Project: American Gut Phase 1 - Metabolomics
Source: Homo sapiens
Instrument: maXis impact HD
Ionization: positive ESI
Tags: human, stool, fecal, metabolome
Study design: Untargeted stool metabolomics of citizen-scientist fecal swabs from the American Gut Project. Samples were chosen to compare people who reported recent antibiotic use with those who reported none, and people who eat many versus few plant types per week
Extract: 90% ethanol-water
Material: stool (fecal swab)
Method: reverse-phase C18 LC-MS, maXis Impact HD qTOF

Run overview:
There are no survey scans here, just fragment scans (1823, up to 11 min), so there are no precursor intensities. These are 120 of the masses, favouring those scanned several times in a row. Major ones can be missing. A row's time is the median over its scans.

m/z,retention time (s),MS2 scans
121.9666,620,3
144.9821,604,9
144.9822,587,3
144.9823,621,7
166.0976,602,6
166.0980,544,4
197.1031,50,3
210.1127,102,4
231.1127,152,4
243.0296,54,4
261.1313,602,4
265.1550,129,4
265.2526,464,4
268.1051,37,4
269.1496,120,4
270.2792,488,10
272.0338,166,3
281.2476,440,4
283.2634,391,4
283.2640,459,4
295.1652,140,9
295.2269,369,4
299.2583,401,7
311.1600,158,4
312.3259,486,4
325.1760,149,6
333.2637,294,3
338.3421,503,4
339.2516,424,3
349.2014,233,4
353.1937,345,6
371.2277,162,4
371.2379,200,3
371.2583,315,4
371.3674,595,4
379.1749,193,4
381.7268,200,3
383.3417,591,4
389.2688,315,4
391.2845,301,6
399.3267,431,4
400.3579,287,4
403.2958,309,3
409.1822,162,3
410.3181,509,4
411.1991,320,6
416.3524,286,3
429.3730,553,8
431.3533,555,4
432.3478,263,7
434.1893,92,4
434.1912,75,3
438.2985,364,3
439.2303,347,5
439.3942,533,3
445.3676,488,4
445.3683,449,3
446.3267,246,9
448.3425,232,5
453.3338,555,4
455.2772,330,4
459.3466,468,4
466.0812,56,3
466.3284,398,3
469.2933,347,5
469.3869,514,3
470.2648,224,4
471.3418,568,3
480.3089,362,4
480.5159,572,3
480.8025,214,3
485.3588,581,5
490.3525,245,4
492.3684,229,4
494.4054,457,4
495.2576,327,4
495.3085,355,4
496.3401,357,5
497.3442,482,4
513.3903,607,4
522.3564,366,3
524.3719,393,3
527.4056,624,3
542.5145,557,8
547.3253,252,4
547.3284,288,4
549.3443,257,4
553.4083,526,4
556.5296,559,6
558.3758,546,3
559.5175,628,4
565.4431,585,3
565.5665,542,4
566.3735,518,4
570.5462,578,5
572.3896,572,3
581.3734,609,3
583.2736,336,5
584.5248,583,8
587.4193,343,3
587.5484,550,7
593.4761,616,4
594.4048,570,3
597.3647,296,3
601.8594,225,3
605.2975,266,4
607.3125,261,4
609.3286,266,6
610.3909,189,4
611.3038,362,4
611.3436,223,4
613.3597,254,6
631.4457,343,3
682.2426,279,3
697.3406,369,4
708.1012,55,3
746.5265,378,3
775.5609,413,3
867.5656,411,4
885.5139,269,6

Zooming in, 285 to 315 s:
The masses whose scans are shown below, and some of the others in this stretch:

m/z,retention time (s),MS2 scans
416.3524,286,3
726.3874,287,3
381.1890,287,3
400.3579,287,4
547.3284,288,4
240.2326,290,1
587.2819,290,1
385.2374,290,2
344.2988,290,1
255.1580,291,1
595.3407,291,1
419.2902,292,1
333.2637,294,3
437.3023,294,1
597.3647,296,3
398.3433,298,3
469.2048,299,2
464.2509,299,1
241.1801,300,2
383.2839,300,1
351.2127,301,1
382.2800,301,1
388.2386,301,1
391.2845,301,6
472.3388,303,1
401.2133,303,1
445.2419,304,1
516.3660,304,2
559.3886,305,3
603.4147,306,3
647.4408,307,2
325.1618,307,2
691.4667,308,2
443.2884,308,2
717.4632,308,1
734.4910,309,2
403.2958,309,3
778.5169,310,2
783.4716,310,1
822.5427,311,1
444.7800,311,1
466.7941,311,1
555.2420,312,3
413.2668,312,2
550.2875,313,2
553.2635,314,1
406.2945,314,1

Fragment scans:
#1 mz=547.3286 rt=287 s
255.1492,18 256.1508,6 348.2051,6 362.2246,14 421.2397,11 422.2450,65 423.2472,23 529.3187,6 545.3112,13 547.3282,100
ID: Likely formula C32H42N4O4 ([M+H]+, ion C32H43N4O4+). Estimated probability 0.75. Likely class: Tetrapyrroles and derivatives. A better scan would help confirm this.

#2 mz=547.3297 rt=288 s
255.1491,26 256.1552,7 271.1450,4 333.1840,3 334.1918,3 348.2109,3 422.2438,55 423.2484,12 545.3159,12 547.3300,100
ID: Likely formula C32H42N4O4 ([M+H]+, ion C32H43N4O4+). Estimated probability 0.76. Likely class: Tetrapyrroles and derivatives.

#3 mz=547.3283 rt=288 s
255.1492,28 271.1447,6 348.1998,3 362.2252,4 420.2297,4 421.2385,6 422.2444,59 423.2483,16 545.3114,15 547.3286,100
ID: Likely formula C32H42N4O4 ([M+H]+, ion C32H43N4O4+). Estimated probability 0.75. Likely class: Tetrapyrroles and derivatives.

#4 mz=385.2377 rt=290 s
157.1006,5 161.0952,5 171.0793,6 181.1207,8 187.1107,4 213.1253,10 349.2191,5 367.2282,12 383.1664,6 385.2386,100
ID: Precursor loses H2O to 367.2282. Ion formula probably C24H33O4+.

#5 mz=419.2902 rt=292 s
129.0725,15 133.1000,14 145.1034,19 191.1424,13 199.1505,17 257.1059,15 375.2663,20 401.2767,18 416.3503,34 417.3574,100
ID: Ion formula probably C24H39N2O4+. Much of the strong signal is not assigned to this ion.

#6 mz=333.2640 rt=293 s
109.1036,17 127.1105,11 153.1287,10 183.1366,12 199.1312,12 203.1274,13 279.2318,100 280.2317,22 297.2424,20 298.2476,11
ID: Precursor loses 2 H2O to 297.2424, 3 H2O to 279.2318. Likely formula C18H36O5 ([M+H]+, ion C18H37O5+). A better scan would help confirm this. Estimated probability 0.76.
Chance of each structure for C18H36O5 [M+H]+: 9,10,12-trihydroxyoctadecanoic acid, CCCCCCC(O)CC(O)C(O)CCCCCCCC(=O)O: 0.07 | Isophloionolic acid, O=C(O)CCCCCCCC(O)C(O)CCCCCCCCO: 0.04 | 9,10,13-trihydroxystearic acid, CCCCCC(O)CCC(O)C(O)CCCCCCCC(=O)O: 0.04 | not listed: 0.85

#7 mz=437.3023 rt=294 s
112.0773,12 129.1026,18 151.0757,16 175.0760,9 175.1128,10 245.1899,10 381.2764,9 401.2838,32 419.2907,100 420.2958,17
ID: Low-mass fragments fit 151.0757 C9H11O2+, 129.1026 C6H13N2O+.

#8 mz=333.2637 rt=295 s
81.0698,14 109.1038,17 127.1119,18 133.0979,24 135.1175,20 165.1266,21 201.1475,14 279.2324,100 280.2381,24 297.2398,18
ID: Precursor loses 3 H2O to 279.2324. Likely formula C18H36O5 ([M+H]+, ion C18H37O5+). Estimated probability 0.79. Likely class: Fatty Acyls.
Chance of each structure for C18H36O5 [M+H]+: Isophloionolic acid, O=C(O)CCCCCCCC(O)C(O)CCCCCCCCO: 0.07 | 9,10,12-trihydroxyoctadecanoic acid, CCCCCCC(O)CC(O)C(O)CCCCCCCC(=O)O: 0.03 | not listed: 0.90

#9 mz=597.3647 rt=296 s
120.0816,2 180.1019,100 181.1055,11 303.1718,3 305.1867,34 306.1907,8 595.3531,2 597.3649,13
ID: Likely Stercobilinogen, CCC1C(=O)NC(Cc2[nH]c(Cc3[nH]c(CC4NC(=O)C(C)C4CC)c(C)c3CCC(=O)O)c(CCC(=O)O)c2C)C1C (C33H48N4O6, [M+H]+). Estimated probability 0.72.
Chance of each structure for C33H48N4O6 [M+H]+: Stercobilinogen, CCC1C(=O)NC(Cc2[nH]c(Cc3[nH]c(CC4NC(=O)C(C)C4CC)c(C)c3CCC(=O)O)c(CCC(=O)O)c2C)C1C: 0.72 | not listed: 0.28

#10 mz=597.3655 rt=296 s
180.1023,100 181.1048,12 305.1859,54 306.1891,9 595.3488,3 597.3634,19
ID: Likely Stercobilinogen, CCC1C(=O)NC(Cc2[nH]c(Cc3[nH]c(CC4NC(=O)C(C)C4CC)c(C)c3CCC(=O)O)c(CCC(=O)O)c2C)C1C (C33H48N4O6, [M+H]+). Estimated probability 0.72. Likely class: Tetrapyrroles and derivatives.
Chance of each structure for C33H48N4O6 [M+H]+: Stercobilinogen, CCC1C(=O)NC(Cc2[nH]c(Cc3[nH]c(CC4NC(=O)C(C)C4CC)c(C)c3CCC(=O)O)c(CCC(=O)O)c2C)C1C: 0.72 | not listed: 0.28

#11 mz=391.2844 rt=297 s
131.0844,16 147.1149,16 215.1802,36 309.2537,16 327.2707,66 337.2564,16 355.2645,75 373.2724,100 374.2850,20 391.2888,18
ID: Precursor loses 2 H2O to 355.2645. Ion formula C24H39O4+; adduct and structure open. A better scan would help confirm this.

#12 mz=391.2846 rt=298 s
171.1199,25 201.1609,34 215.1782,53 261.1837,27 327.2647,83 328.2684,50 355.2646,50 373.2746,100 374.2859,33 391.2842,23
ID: Precursor loses H2O to 373.2746, 2 H2O to 355.2646. Likely formula C24H38O4 ([M+H]+, ion C24H39O4+). Much of the strong signal is not assigned to this ion.

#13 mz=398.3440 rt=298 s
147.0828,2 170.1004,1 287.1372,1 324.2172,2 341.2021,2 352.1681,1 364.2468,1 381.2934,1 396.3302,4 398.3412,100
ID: Not annotated.

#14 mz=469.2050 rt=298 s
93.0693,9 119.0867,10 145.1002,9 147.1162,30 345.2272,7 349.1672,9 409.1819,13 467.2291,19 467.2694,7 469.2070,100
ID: Precursor loses C12H20O10 to 145.1002. Ion formula probably C21H34NaO10+.

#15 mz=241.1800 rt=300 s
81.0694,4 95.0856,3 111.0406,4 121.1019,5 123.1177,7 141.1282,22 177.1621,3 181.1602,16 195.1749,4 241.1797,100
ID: Precursor loses CH2O2 to 195.1749, C2H4O2 to 181.1602. Ion formula C14H25O3+; adduct and structure open. A better scan would help confirm this. Estimated probability 0.94.

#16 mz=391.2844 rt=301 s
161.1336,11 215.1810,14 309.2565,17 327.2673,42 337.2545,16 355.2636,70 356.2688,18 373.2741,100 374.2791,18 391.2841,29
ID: Precursor loses H2O to 373.2741, 2 H2O to 355.2636. [M+H]+ of C24H38O4; best candidate, uncertain: 12-Ketolithocholic acid, CC(CCC(=O)O)C1CCC2C3CCC4CC(O)CCC4(C)C3CC(=O)C12C. Estimated probability 0.59. Likely class: Steroids and steroid derivatives.
Chance of each structure for C24H38O4 [M+H]+: 12-Ketolithocholic acid, CC(CCC(=O)O)C1CCC2C3CCC4CC(O)CCC4(C)C3CC(=O)C12C: 0.59 | CC(CCC(=O)O)C1CCC2C3CCC4CCCCC4(C)C3C(=O)C(O)C12C: 0.07 | 3beta-Hydroxy-11-oxo-5beta-cholan-24-oic Acid, CC(CCC(=O)O)C1CCC2C3CCC4CC(O)CCC4(C)C3C(=O)CC12C: 0.04 | 3a,7k-chenodeoxy-cholic-acid, CC(CCC(=O)O)C1CCC2C3C(=O)CC4CC(O)CCC4(C)C3CCC12C: 0.04 | 7beta-Hydroxy-12-oxo-5beta-cholan-24-oic Acid, CC(CCC(=O)O)C1CCC2C3C(O)CC4CCCCC4(C)C3CC(=O)C12C: 0.04 | not listed: 0.22

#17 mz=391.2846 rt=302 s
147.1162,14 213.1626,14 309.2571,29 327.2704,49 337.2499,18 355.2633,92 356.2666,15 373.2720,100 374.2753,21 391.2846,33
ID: Precursor loses 2 H2O to 355.2633. Ion formula C24H39O4+; adduct and structure open. A better scan would help confirm this.

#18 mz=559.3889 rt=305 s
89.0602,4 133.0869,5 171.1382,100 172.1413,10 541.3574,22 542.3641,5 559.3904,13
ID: Low-mass fragments fit 171.1382 C10H19O2+. Tentative formulas, best first: C36H51N2O3+ 0.69. The first would be C36H50N2O3 as [M+H]+.

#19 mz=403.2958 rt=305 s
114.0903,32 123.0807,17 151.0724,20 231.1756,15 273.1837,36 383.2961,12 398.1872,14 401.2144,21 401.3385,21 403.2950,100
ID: Ion formula probably C24H39N2O3+.

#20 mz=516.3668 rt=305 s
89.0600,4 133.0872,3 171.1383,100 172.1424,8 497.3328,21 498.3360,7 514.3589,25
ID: Low-mass fragments fit 171.1383 C10H19O2+. Tentative formulas, best first: C31H50NO5+ 0.08.

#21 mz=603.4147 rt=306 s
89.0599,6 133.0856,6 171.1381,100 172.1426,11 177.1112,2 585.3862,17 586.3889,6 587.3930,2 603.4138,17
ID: Low-mass fragments fit 171.1381 C10H19O2+, 133.0856 C6H13O3+, 89.0599 C4H9O2+. Tentative formulas, best first: C38H55N2O4+ 0.63.

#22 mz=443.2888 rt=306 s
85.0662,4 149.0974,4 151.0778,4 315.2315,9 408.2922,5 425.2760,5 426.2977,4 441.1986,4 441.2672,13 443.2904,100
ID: Ion formula probably C24H40N2NaO4+. This ion alone may not settle the call.

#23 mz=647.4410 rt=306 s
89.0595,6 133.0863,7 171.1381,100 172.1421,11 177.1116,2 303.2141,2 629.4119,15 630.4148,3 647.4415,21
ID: Low-mass fragments fit 171.1381 C10H19O2+, 133.0863 C6H13O3+, 89.0595 C4H9O2+.

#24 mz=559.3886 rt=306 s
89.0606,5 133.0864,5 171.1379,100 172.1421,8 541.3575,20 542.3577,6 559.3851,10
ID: Low-mass fragments fit 171.1379 C10H19O2+, 133.0864 C6H13O3+.

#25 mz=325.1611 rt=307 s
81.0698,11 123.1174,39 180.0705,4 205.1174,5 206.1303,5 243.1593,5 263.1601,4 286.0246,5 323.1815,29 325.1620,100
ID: Ion formula probably C15H26NaO6+. A better scan would help confirm this. Estimated probability 0.73.

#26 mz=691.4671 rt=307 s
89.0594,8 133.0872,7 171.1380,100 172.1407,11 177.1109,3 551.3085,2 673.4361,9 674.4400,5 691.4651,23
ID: [M+NH4]+ of C32H64O14; best candidate, uncertain: CCCCCCCC(=O)OCCOCCOCCOCCOCCOCCOCCOCCOCCOCCOCCOCCO. What was isolated is the M+1 isotope of that ion. Estimated probability 0.58.

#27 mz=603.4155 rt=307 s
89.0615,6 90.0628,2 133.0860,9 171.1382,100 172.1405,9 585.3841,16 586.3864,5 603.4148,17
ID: Low-mass fragments fit 171.1382 C10H19O2+, 133.0860 C6H13O3+.

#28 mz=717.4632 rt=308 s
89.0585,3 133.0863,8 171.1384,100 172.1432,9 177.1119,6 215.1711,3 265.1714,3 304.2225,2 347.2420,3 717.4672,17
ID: Likely CCCCCCCC(=O)OCCOCCOCCOCCOCCOCCOCCOCCOCCOCCOCCOCCOCCO (C34H68O15, [M+H]+). Estimated probability 0.73.
Chance of each structure for C34H68O15 [M+H]+: CCCCCCCC(=O)OCCOCCOCCOCCOCCOCCOCCOCCOCCOCCOCCOCCOCCO: 0.73 | not listed: 0.27

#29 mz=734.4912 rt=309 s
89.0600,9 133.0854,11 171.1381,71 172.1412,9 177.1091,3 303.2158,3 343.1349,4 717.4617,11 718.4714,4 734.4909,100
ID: Appears at about the same time as scan 28, and the two masses fit one molecule, C34H68O15, as [M+H]+ there and [M+NH4]+ here. Likely CCCCCCCC(=O)OCCOCCOCCOCCOCCOCCOCCOCCOCCOCCOCCOCCOCCO (C34H68O15, [M+NH4]+). Estimated probability 0.72. Likely class: Fatty Acyls.
Chance of each structure for C34H68O15 [M+NH4]+: CCCCCCCC(=O)OCCOCCOCCOCCOCCOCCOCCOCCOCCOCCOCCOCCOCCO: 0.72 | CCCCC(CC)C(=O)OCCOCCOCCOCCOCCOCCOCCOCCOCCOCCOCCOCCOCCO: 0.04 | not listed: 0.24

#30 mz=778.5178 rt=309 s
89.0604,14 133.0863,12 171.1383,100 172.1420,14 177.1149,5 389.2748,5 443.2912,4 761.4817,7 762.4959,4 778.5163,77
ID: Likely CCCCCCCC(=O)OCCOCCOCCOCCOCCOCCOCCOCCOCCOCCOCCOCCOCCOCCO (C36H72O16, [M+NH4]+). Estimated probability 0.70. Likely class: Fatty Acyls.
Chance of each structure for C36H72O16 [M+NH4]+: CCCCCCCC(=O)OCCOCCOCCOCCOCCOCCOCCOCCOCCOCCOCCOCCOCCOCCO: 0.70 | CCCCC(CC)C(=O)OCCOCCOCCOCCOCCOCCOCCOCCOCCOCCOCCOCCOCCOCCO: 0.04 | not listed: 0.26

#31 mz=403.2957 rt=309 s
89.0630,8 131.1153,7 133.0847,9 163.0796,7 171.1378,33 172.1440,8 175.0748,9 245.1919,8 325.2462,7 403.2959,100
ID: Ion formula probably C24H39N2O3+.

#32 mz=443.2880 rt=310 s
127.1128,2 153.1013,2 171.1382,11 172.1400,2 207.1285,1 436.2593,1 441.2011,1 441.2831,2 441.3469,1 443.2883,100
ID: Low-mass fragments fit 171.1382 C10H19O2+.

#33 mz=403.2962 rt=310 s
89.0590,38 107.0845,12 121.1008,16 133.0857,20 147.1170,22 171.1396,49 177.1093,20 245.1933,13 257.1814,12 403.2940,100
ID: Low-mass fragments fit 147.1170 C11H15+, 133.0857 C6H13O3+, 121.1008 C9H13+.

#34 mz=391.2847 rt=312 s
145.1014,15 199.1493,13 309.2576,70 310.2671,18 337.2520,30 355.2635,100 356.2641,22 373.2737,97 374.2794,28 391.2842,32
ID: Precursor loses H2O to 373.2737, 2 H2O to 355.2635. [M+H]+ of C24H38O4; best candidate, uncertain: 12-Ketolithocholic acid, CC(CCC(=O)O)C1CCC2C3CCC4CC(O)CCC4(C)C3CC(=O)C12C. Estimated probability 0.59. Likely class: Steroids and steroid derivatives.
Chance of each structure for C24H38O4 [M+H]+: 12-Ketolithocholic acid, CC(CCC(=O)O)C1CCC2C3CCC4CC(O)CCC4(C)C3CC(=O)C12C: 0.59 | CC(CCC(=O)O)C1CCC2C3CCC4CCCCC4(C)C3C(=O)C(O)C12C: 0.07 | 3beta-Hydroxy-11-oxo-5beta-cholan-24-oic Acid, CC(CCC(=O)O)C1CCC2C3CCC4CC(O)CCC4(C)C3C(=O)CC12C: 0.04 | 3a,7k-chenodeoxy-cholic-acid, CC(CCC(=O)O)C1CCC2C3C(=O)CC4CC(O)CCC4(C)C3CCC12C: 0.04 | 7beta-Hydroxy-12-oxo-5beta-cholan-24-oic Acid, CC(CCC(=O)O)C1CCC2C3C(O)CC4CCCCC4(C)C3CC(=O)C12C: 0.04 | not listed: 0.22

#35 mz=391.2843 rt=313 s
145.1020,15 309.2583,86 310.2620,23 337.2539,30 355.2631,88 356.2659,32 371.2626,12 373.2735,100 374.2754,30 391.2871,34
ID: Precursor loses H2O to 373.2735, 2 H2O to 355.2631, 3 H2O to 337.2539. Ion formula C24H39O4+; adduct and structure open. A better scan would help confirm this. Estimated probability 0.98.

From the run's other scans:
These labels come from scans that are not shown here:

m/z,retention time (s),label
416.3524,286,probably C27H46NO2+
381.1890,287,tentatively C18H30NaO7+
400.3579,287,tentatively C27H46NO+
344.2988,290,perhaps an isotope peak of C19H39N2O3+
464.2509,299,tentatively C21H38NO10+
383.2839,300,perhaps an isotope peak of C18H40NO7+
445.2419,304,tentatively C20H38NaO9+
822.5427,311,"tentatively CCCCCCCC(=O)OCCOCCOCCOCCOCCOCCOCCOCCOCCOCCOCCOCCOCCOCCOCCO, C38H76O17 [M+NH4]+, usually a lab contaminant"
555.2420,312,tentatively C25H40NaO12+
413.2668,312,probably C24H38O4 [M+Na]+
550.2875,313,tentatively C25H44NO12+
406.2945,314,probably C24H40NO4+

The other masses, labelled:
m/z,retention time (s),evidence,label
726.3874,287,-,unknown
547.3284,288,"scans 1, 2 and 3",probably C32H42N4O4 [M+H]+
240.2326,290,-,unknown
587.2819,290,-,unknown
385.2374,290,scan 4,tentatively C24H33O4+
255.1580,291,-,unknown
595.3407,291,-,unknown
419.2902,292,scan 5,tentatively C24H39N2O4+ (the spectrum may be mixed)
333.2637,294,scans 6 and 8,probably C18H36O5 [M+H]+
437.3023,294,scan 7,unknown
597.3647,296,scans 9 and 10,"likely Stercobilinogen, C33H48N4O6 [M+H]+"
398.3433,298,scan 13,unknown
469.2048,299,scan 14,tentatively C21H34NaO10+
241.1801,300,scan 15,probably C14H25O3+
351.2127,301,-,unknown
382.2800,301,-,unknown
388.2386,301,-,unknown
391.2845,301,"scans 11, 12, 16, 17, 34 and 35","tentatively 12-Ketolithocholic acid, C24H38O4 [M+H]+"
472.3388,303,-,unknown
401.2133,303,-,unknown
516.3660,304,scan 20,unknown
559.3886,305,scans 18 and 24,unknown
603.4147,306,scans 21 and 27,unknown
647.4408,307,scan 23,unknown
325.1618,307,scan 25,tentatively C15H26NaO6+
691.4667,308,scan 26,perhaps an isotope peak of C32H68NO14+
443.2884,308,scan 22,tentatively C24H40N2NaO4+
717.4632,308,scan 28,"likely CCCCCCCC(=O)OCCOCCOCCOCCOCCOCCOCCOCCOCCOCCOCCOCCOCCO, C34H68O15 [M+H]+, usually a lab contaminant"
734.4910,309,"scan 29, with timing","probably [M+NH4]+ of the molecule that gives 717.4632 (C34H68O15), usually a lab contaminant"
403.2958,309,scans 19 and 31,tentatively C24H39N2O3+
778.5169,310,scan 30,"likely CCCCCCCC(=O)OCCOCCOCCOCCOCCOCCOCCOCCOCCOCCOCCOCCOCCOCCO, C36H72O16 [M+NH4]+, usually a lab contaminant"
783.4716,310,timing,"probably [M+Na]+ of the molecule that gives 778.5169 (C36H72O16), usually a lab contaminant"
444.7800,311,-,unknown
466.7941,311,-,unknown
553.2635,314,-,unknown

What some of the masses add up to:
- At 308 s, 2 masses probably come from one molecule, likely CCCCCCCC(=O)OCCOCCOCCOCCOCCOCCOCCOCCOCCOCCOCCOCCOCCO (C34H68O15), usually a lab contaminant: 717.4632 [M+H]+ and 734.4910 [M+NH4]+.
- At 310 s, 2 masses probably come from one molecule, likely CCCCCCCC(=O)OCCOCCOCCOCCOCCOCCOCCOCCOCCOCCOCCOCCOCCOCCO (C36H72O16), usually a lab contaminant: 778.5169 [M+NH4]+ and 783.4716 [M+Na]+.